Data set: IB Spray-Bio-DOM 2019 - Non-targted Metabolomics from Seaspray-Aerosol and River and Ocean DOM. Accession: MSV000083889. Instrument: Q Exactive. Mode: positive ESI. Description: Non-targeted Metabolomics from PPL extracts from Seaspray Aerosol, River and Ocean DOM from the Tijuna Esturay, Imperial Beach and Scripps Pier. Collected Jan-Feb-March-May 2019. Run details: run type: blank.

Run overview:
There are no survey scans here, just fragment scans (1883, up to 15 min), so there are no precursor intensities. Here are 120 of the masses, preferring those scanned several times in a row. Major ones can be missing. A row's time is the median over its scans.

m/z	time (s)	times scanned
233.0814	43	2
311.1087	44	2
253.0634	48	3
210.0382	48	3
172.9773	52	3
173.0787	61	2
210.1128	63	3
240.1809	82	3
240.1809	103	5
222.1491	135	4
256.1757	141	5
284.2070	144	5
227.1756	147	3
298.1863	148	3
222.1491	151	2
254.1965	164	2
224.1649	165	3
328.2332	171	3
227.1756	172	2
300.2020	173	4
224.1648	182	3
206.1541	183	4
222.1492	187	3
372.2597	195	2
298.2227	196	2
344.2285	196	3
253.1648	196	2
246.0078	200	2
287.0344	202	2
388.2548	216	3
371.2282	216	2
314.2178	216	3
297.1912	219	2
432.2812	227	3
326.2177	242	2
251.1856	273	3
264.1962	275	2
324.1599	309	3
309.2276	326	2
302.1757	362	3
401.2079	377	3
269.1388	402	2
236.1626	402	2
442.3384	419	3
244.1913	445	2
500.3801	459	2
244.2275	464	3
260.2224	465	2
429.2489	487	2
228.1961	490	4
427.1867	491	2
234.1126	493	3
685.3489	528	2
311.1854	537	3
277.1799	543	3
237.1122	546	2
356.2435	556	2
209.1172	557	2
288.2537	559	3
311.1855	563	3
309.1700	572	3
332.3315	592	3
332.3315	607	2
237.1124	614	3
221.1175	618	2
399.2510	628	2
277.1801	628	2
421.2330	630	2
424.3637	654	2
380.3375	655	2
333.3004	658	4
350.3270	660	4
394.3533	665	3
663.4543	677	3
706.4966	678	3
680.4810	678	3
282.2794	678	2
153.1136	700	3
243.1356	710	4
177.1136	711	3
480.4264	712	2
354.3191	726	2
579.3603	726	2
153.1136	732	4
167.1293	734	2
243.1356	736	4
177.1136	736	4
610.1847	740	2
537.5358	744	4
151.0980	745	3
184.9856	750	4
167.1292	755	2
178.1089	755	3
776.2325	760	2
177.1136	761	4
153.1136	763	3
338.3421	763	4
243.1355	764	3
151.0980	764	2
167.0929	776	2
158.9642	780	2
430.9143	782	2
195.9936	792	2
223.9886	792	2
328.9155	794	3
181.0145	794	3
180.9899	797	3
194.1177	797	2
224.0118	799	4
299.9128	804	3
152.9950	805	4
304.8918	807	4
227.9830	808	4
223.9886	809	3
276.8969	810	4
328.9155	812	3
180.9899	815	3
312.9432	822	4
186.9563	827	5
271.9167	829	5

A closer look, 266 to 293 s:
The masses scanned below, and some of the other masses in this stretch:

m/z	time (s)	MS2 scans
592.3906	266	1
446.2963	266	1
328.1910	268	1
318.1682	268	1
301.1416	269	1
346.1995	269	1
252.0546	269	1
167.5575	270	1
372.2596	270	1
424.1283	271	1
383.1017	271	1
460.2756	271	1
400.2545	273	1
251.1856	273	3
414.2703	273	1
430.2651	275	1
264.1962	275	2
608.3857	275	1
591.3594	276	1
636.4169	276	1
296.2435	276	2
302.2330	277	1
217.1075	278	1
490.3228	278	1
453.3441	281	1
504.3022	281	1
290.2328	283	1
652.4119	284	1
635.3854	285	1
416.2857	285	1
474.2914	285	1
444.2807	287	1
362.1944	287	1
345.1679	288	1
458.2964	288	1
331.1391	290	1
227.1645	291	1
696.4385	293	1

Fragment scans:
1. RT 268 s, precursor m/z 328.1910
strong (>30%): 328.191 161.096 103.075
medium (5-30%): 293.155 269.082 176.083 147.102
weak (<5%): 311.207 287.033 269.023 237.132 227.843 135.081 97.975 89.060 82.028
C20H26NO3+; most likely C20H22O3 as [M+NH4]+. No structure assigned.
Peaks: m/z 103.075 C5H11O2+; m/z 147.102 C7H15O3+; m/z 161.096 C11H13O+; m/z 328.191 C20H26NO3+ precursor

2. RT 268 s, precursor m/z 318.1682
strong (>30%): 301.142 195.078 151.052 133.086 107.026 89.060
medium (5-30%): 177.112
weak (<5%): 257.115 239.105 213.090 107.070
Tentatively OCCOCCOCCOCCOCCOCCCl (C12H25ClO6, [M+NH4]+).
Structure candidates for C12H25ClO6 [M+NH4]+, most likely first: 55% OCCOCCOCCOCCOCCOCCCl; 45% not listed
Peaks: m/z 89.060 C4H9O2+; m/z 107.026 C4H8ClO+; m/z 133.086 C6H13O3+; m/z 151.052 C6H12ClO2+; m/z 301.142 C12H26ClO6+

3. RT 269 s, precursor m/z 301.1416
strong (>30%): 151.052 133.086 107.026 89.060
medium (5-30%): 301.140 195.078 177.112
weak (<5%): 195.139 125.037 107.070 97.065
Elutes with scan 2, and together they fit one molecule, C12H25ClO6, as [M+NH4]+ there and [M+H]+ here. The ion is then C12H26ClO6+.
Structure candidates for C12H25ClO6 [M+H]+, most likely first: 48% OCCOCCOCCOCCOCCOCCCl; 52% not listed
Peaks: m/z 89.060 C4H9O2+; m/z 97.065 C6H9O+; m/z 107.026 C4H8ClO+; m/z 133.086 C6H13O3+; m/z 151.052 C6H12ClO2+; m/z 177.112 C8H17O4+; m/z 195.078 C8H16ClO3+; m/z 301.140 C12H26ClO6+ precursor

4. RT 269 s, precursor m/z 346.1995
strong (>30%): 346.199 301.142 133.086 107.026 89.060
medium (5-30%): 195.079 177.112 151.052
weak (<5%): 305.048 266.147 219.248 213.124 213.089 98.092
C18H29NNaO4+; most likely C18H29NO4 as [M+Na]+. No structure assigned. Another ion of the same compound would help confirm this.
Peaks: m/z 301.142 C16H22NaO4+; m/z 346.199 C18H29NNaO4+ precursor

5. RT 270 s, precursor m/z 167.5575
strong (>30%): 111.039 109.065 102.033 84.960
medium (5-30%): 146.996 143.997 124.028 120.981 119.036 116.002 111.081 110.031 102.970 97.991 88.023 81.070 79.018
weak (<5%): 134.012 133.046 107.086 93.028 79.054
Formula: undetermined. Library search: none.

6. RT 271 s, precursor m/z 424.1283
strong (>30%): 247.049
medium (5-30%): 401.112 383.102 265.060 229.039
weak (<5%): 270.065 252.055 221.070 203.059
Likely metal adduct ion.

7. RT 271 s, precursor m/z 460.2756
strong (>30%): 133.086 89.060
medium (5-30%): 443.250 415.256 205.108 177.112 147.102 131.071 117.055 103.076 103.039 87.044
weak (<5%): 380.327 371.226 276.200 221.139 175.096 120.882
C19H42NO11+; most likely C19H38O11 as [M+NH4]+. No structure assigned.
Structure candidates for C19H38O11 [M+NH4]+, most likely first: 18% O=COCCOCCOCCOCCOCCOCCOCCOCCOCCO (in silico); 12% O=C(O)CCOCCOCCOCCOCCOCCOCCOCCOCCO; 70% not listed
Peaks: m/z 87.044 C4H7O2+; m/z 89.060 C4H9O2+; m/z 103.039 C4H7O3+; m/z 103.076 C5H11O2+; m/z 117.055 C5H9O3+; m/z 131.071 C6H11O3+; m/z 133.086 C6H13O3+; m/z 147.102 C7H15O3+; m/z 177.112 C8H17O4+; m/z 205.108 C9H17O5+; m/z 221.139 C10H21O5+; m/z 443.250 C19H39O11+

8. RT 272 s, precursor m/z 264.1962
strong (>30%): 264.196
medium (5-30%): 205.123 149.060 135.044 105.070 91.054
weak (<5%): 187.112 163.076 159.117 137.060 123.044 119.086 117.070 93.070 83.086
Composition C16H26NO2+; not identified further.
Peaks: m/z 83.086 C6H11+; m/z 91.054 C7H7+; m/z 93.070 C7H9+; m/z 105.070 C8H9+; m/z 117.070 C9H9+; m/z 119.086 C9H11+; m/z 135.044 C8H7O2+; m/z 137.060 C8H9O2+; m/z 149.060 C9H9O2+; m/z 159.117 C12H15+; m/z 163.076 C10H11O2+; m/z 205.123 C13H17O2+; m/z 264.196 C16H26NO2+ precursor

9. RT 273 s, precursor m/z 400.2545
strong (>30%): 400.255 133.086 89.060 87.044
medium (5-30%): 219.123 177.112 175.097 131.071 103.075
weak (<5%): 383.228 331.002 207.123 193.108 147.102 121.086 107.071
C17H38NO9+; most likely C17H34O9 as [M+NH4]+. No structure assigned.
Peaks: m/z 87.044 C4H7O2+; m/z 89.060 C4H9O2+; m/z 103.075 C5H11O2+; m/z 131.071 C6H11O3+; m/z 133.086 C6H13O3+; m/z 175.097 C8H15O4+; m/z 177.112 C8H17O4+; m/z 219.123 C10H19O5+; m/z 383.228 C17H35O9+; m/z 400.255 C17H38NO9+ precursor

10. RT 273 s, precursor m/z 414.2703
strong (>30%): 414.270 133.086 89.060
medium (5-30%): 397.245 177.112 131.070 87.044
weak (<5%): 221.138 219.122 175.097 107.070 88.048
Composition C18H40NO9+; not identified further.
Structure candidates, most likely first: 37% C=COCCOCCOCCOCCOCCOCCOCCOCCO as [M+NH4]+; 21% NCCOCCOCCOCCOCCOCCOCCOCCOCCO as [M+H]+; 4% CCCC(=O)OCCOCCOCCOCCOCCOCCOCCO as [M+NH4]+; 38% not listed
Peaks: m/z 87.044 C4H7O2+; m/z 89.060 C4H9O2+; m/z 131.070 C6H11O3+; m/z 133.086 C6H13O3+; m/z 177.112 C8H17O4+; m/z 414.270 C18H40NO9+ precursor

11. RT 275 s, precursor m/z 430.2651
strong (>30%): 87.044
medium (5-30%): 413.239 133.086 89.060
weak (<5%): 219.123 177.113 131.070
C18H40NO10+; most likely C18H36O10 as [M+NH4]+. No structure assigned.
Structure candidates for C18H36O10 [M+NH4]+, most likely first: 19% CC(=O)OCCOCCOCCOCCOCCOCCOCCOCCO (in silico); 4% OCCOCCOCCOC=COCCOCCOCCOCCOCCO; 77% not listed
Peaks: m/z 87.044 C4H7O2+; m/z 89.060 C4H9O2+; m/z 133.086 C6H13O3+; m/z 413.239 C18H37O10+

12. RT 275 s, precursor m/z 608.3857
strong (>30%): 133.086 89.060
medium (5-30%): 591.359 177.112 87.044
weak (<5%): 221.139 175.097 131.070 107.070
C26H54O14, [M+NH4]+: HO-PEG13-OH or an isomer (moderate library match). C(COCCOCCOCCO)OCCOCCOCCOCCOCCOCCOCCOCCOCCO.
Peaks: m/z 87.044 C4H7O2+; m/z 89.060 C4H9O2+; m/z 133.086 C6H13O3+; m/z 177.112 C8H17O4+; m/z 221.139 C10H21O5+

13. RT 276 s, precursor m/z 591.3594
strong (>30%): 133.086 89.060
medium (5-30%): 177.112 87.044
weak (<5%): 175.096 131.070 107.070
Appears at about the same time as scan 12, and the two masses fit one molecule, C26H54O14, as [M+NH4]+ there and [M+H]+ here. [M+H]+, C26H54O14, OCCOCCOCCOCCOCCOCCOCCOCCOCCOCCOCCOCCOCCO, HO-PEG13-OH [level 2].
Peaks: m/z 87.044 C4H7O2+; m/z 89.060 C4H9O2+; m/z 131.070 C6H11O3+; m/z 133.086 C6H13O3+; m/z 175.096 C8H15O4+; m/z 177.112 C8H17O4+

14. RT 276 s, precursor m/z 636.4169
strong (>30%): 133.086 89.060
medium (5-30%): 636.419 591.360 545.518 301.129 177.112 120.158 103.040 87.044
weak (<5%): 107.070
C28H62NO14+; most likely C28H58O14 as [M+NH4]+. No structure assigned. Class: Organooxygen compounds.
Structure candidates for C28H58O14 [M+NH4]+, most likely first: 19% CCOCCOCCOCCOCCOCCOCCOCCOCCOCCOCCOCCOCCOCCO; 13% OCCOCCOCCOCCOCCOCCOCCCCOCCOCCOCCOCCOCCOCCO (in silico); 68% not listed
Peaks: m/z 87.044 C4H7O2+; m/z 89.060 C4H9O2+; m/z 103.040 C4H7O3+; m/z 107.070 C4H11O3+; m/z 133.086 C6H13O3+; m/z 177.112 C8H17O4+; m/z 301.129 C14H21O7+; m/z 591.360 C26H55O14+; m/z 636.419 C28H62NO14+ precursor

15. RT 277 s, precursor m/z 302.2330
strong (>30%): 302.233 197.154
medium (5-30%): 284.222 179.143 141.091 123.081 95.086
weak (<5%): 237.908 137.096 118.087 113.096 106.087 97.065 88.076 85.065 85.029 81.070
C16H32NO4+; most likely C16H31NO4 as [M+H]+. No structure assigned.
Peaks: m/z 81.070 C6H9+; m/z 85.029 C4H5O2+; m/z 85.065 C5H9O+; m/z 95.086 C7H11+; m/z 106.087 C4H12NO2+; m/z 123.081 C8H11O+; m/z 137.096 C9H13O+; m/z 141.091 C8H13O2+; m/z 197.154 C12H21O2+; m/z 284.222 C16H30NO3+; m/z 302.233 C16H32NO4+ precursor

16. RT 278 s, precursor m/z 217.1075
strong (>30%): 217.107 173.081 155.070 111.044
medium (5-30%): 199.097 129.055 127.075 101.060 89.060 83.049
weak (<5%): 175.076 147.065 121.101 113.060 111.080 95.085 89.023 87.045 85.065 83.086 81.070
Composition C10H17O5+; not identified further.
Peaks: m/z 83.049 C5H7O+; m/z 85.065 C5H9O+; m/z 89.060 C4H9O2+; m/z 101.060 C5H9O2+; m/z 111.044 C6H7O2+; m/z 127.075 C7H11O2+; m/z 129.055 C6H9O3+; m/z 155.070 C8H11O3+; m/z 173.081 C8H13O4+; m/z 199.097 C10H15O4+; m/z 217.107 C10H17O5+ precursor

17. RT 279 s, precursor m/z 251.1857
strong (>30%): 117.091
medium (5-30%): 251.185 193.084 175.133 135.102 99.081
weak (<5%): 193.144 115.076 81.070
Composition C12H27O5+; not identified further. Class: Organooxygen compounds.
Peaks: m/z 99.081 C6H11O+; m/z 117.091 C6H13O2+; m/z 135.102 C6H15O3+; m/z 175.133 C9H19O3+; m/z 251.185 C12H27O5+ precursor

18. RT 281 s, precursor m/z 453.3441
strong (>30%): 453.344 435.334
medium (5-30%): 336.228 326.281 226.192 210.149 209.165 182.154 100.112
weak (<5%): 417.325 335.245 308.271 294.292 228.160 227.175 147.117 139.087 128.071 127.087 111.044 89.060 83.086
Composition C24H45N4O4+; not identified further.
Peaks: m/z 83.086 C6H11+; m/z 100.112 C6H14N+; m/z 111.044 C6H7O2+; m/z 127.087 C6H11N2O+; m/z 128.071 C6H10NO2+; m/z 139.087 C7H11N2O+; m/z 182.154 C11H20NO+; m/z 209.165 C12H21N2O+; m/z 210.149 C12H20NO2+; m/z 226.192 C12H24N3O+; m/z 228.160 C12H22NO3+; m/z 326.281 C18H36N3O2+; m/z 336.228 C18H30N3O3+; m/z 435.334 C24H43N4O3+; m/z 453.344 C24H45N4O4+ precursor

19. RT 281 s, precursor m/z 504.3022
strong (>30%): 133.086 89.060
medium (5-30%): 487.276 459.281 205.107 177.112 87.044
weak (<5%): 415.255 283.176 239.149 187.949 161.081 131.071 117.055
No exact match. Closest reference: undecaethylene glycol, OCCOCCOCCOCCOCCOCCOCCOCCOCCOCCOCCO ([M+NH4]+ 520.3328), shifted by -16.0313 (-CH4). Ion C21H46NO12+, neutral C21H42O12. The link is tentative.
Peaks: m/z 87.044 C4H7O2+; m/z 89.060 C4H9O2+; m/z 117.055 C5H9O3+; m/z 131.071 C6H11O3+; m/z 133.086 C6H13O3+; m/z 161.081 C7H13O4+; m/z 177.112 C8H17O4+; m/z 205.107 C9H17O5+; m/z 487.276 C21H43O12+

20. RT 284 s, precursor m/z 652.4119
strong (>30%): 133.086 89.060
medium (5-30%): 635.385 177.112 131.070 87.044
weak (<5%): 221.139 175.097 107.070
Level 3: C28H58O15 | [M+NH4]+ | HO-PEG14-OH or isomer | OCCOCCOCCOCCOCCOCCOCCOCCOCCOCCOCCOCCOCCOCCO.
Peaks: m/z 87.044 C4H7O2+; m/z 89.060 C4H9O2+; m/z 131.070 C6H11O3+; m/z 133.086 C6H13O3+; m/z 175.097 C8H15O4+; m/z 177.112 C8H17O4+; m/z 221.139 C10H21O5+; m/z 635.385 C28H59O15+

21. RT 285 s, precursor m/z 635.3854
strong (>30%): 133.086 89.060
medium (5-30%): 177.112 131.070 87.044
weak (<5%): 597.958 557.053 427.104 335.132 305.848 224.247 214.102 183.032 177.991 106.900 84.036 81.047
Elutes with scan 20, and the two masses fit one molecule, C28H58O15, as [M+NH4]+ there and [M+H]+ here. [M+H]+ of C28H58O15, probably HO-PEG14-OH, OCCOCCOCCOCCOCCOCCOCCOCCOCCOCCOCCOCCOCCOCCO.
Structure candidates for C28H58O15 [M+H]+, most likely first: 81% HO-PEG14-OH, OCCOCCOCCOCCOCCOCCOCCOCCOCCOCCOCCOCCOCCOCCO; 19% not listed
Peaks: m/z 87.044 C4H7O2+; m/z 89.060 C4H9O2+; m/z 131.070 C6H11O3+; m/z 133.086 C6H13O3+; m/z 177.112 C8H17O4+

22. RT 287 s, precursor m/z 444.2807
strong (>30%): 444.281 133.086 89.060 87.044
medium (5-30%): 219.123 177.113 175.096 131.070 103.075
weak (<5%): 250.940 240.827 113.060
C19H42NO10+; most likely C19H38O10 as [M+NH4]+. No structure assigned.
Structure candidates for C19H38O10 [M+NH4]+, most likely first: 14% COCCOCCOCCOCCOCCOCCOCCOCCC(=O)OC; 5% OCCOCCOCCOCCOCCOCCOCCOCCOCC1CO1; 81% not listed
Peaks: m/z 87.044 C4H7O2+; m/z 89.060 C4H9O2+; m/z 103.075 C5H11O2+; m/z 113.060 C6H9O2+; m/z 131.070 C6H11O3+; m/z 133.086 C6H13O3+; m/z 175.096 C8H15O4+; m/z 177.113 C8H17O4+; m/z 219.123 C10H19O5+; m/z 444.281 C19H42NO10+ precursor

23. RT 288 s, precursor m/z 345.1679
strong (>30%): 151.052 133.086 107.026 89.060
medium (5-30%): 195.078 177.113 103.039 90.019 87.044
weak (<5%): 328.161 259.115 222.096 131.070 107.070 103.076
Tentatively OCCOCCOCCOCCOCCOCCOCCCl (C14H29ClO7, [M+H]+).
Structure candidates for C14H29ClO7 [M+H]+, most likely first: 56% OCCOCCOCCOCCOCCOCCOCCCl; 44% not listed
Peaks: m/z 87.044 C4H7O2+; m/z 89.060 C4H9O2+; m/z 103.039 C4H7O3+; m/z 107.026 C4H8ClO+; m/z 133.086 C6H13O3+; m/z 151.052 C6H12ClO2+; m/z 177.113 C8H17O4+; m/z 195.078 C8H16ClO3+

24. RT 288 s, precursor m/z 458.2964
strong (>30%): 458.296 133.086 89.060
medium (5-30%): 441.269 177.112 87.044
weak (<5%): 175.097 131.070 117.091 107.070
C20H44NO10+; most likely C20H40O10 as [M+NH4]+. No structure assigned. Class: Organooxygen compounds.
Structure candidates, most likely first: 15% 1,4,7,10,13,16,19,22,25,28-decaoxacyclotriacontane, C1COCCOCCOCCOCCOCCOCCOCCOCCOCCO1 as [M+NH4]+; 11% NCCOCCOCCOCCOCCOCCOCCOCCOCCOCCO as [M+H]+; 8% C=COCCOCCOCCOCCOCCOCCOCCOCCOCCO as [M+NH4]+ (in silico); 66% not listed
Peaks: m/z 87.044 C4H7O2+; m/z 89.060 C4H9O2+; m/z 131.070 C6H11O3+; m/z 133.086 C6H13O3+; m/z 177.112 C8H17O4+; m/z 441.269 C20H41O10+; m/z 458.296 C20H44NO10+ precursor

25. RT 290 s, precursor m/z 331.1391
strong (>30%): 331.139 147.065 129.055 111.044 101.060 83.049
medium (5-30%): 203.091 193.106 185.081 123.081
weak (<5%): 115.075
Ion formula probably C15H23O8+.
Peaks: m/z 83.049 C5H7O+; m/z 101.060 C5H9O2+; m/z 111.044 C6H7O2+; m/z 115.075 C6H11O2+; m/z 123.081 C8H11O+; m/z 129.055 C6H9O3+; m/z 147.065 C6H11O4+; m/z 185.081 C9H13O4+; m/z 203.091 C9H15O5+; m/z 331.139 C15H23O8+ precursor

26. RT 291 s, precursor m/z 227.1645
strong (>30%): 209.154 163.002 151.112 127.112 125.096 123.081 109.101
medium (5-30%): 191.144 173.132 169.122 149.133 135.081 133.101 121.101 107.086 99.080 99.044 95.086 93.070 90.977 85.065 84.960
C13H23O3+; most likely C13H22O3 as [M+H]+. No structure assigned.
Structure candidates for C13H22O3 [M+H]+, most likely first: 19% 6,6-dimethyl-2,5,10-undecanetrione, CC(=O)CCCC(C)(C)C(=O)CCC(C)=O; 81% not listed
Peaks: m/z 85.065 C5H9O+; m/z 93.070 C7H9+; m/z 95.086 C7H11+; m/z 99.044 C5H7O2+; m/z 99.080 C6H11O+; m/z 107.086 C8H11+; m/z 109.101 C8H13+; m/z 121.101 C9H13+; m/z 123.081 C8H11O+; m/z 125.096 C8H13O+; m/z 127.112 C8H15O+; m/z 133.101 C10H13+; m/z 149.133 C11H17+; m/z 151.112 C10H15O+; m/z 169.122 C10H17O2+; m/z 173.132 C13H17+; m/z 191.144 C13H19O+; m/z 209.154 C13H21O2+

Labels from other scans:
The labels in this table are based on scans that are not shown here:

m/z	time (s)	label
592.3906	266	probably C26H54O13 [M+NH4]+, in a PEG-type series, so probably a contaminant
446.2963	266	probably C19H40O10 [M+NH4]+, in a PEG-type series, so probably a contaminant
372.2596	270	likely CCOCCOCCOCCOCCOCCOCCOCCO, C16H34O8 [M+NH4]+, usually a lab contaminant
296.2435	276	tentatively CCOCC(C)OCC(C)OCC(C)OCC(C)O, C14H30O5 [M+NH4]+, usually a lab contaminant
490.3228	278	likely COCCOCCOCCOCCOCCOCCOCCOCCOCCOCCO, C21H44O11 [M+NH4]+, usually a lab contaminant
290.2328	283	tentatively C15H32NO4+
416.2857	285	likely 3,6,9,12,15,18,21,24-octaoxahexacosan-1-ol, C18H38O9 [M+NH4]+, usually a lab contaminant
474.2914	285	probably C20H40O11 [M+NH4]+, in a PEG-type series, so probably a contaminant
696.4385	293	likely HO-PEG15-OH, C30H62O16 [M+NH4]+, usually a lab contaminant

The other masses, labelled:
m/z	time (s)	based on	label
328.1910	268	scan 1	probably C20H22O3 [M+NH4]+
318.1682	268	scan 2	tentatively OCCOCCOCCOCCOCCOCCCl, C12H25ClO6 [M+NH4]+, usually a lab contaminant
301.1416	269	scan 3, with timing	probably [M+H]+ of the molecule that gives 318.1682 (tentatively OCCOCCOCCOCCOCCOCCCl), usually a lab contaminant
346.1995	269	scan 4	probably C18H29NO4 [M+Na]+
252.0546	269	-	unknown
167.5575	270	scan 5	unknown
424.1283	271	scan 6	probably a metal adduct ion
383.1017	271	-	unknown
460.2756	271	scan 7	probably C19H38O11 [M+NH4]+
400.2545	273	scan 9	probably C17H34O9 [M+NH4]+, in a PEG-type series, so probably a contaminant
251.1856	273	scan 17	C12H27O5+
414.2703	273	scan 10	C18H40NO9+, in a PEG-type series, so probably a contaminant
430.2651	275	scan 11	probably C18H36O10 [M+NH4]+, in a PEG-type series, so probably a contaminant
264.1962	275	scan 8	C16H26NO2+
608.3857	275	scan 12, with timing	probably [M+NH4]+ of the molecule that gives 591.3594 (putatively HO-PEG13-OH), usually a lab contaminant
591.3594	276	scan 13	putatively HO-PEG13-OH, C26H54O14 [M+H]+, usually a lab contaminant
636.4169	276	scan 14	probably C28H58O14 [M+NH4]+, in a PEG-type series, so probably a contaminant
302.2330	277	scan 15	probably C16H31NO4 [M+H]+
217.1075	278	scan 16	C10H17O5+
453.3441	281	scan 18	C24H45N4O4+
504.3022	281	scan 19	probably C21H42O12 [M+NH4]+
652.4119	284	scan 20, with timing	probably [M+NH4]+ of the molecule that gives 635.3854 (likely HO-PEG14-OH), usually a lab contaminant
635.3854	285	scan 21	likely HO-PEG14-OH, C28H58O15 [M+H]+, usually a lab contaminant
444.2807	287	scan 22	probably C19H38O10 [M+NH4]+, in a PEG-type series, so probably a contaminant
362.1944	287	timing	probably [M+NH4]+ of the molecule that gives 345.1679 (tentatively OCCOCCOCCOCCOCCOCCOCCCl), usually a lab contaminant
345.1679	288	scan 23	tentatively OCCOCCOCCOCCOCCOCCOCCCl, C14H29ClO7 [M+H]+, usually a lab contaminant
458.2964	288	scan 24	probably C20H40O10 [M+NH4]+, in a PEG-type series, so probably a contaminant
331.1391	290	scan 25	tentatively C15H23O8+
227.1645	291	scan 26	probably C13H22O3 [M+H]+

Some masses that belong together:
- At 268 s, 2 masses probably come from one molecule, tentatively OCCOCCOCCOCCOCCOCCCl (C12H25ClO6), usually a lab contaminant: 318.1682 [M+NH4]+ and 301.1416 [M+H]+.
- At 276 s, 2 masses probably come from one molecule, putatively HO-PEG13-OH (C26H54O14), usually a lab contaminant: 591.3594 [M+H]+ and 608.3857 [M+NH4]+.
- At 285 s, 2 masses probably come from one molecule, likely HO-PEG14-OH (C28H58O15), usually a lab contaminant: 635.3854 [M+H]+ and 652.4119 [M+NH4]+.
- At 288 s, 2 masses probably come from one molecule, tentatively OCCOCCOCCOCCOCCOCCOCCCl (C14H29ClO7), usually a lab contaminant: 345.1679 [M+H]+ and 362.1944 [M+NH4]+.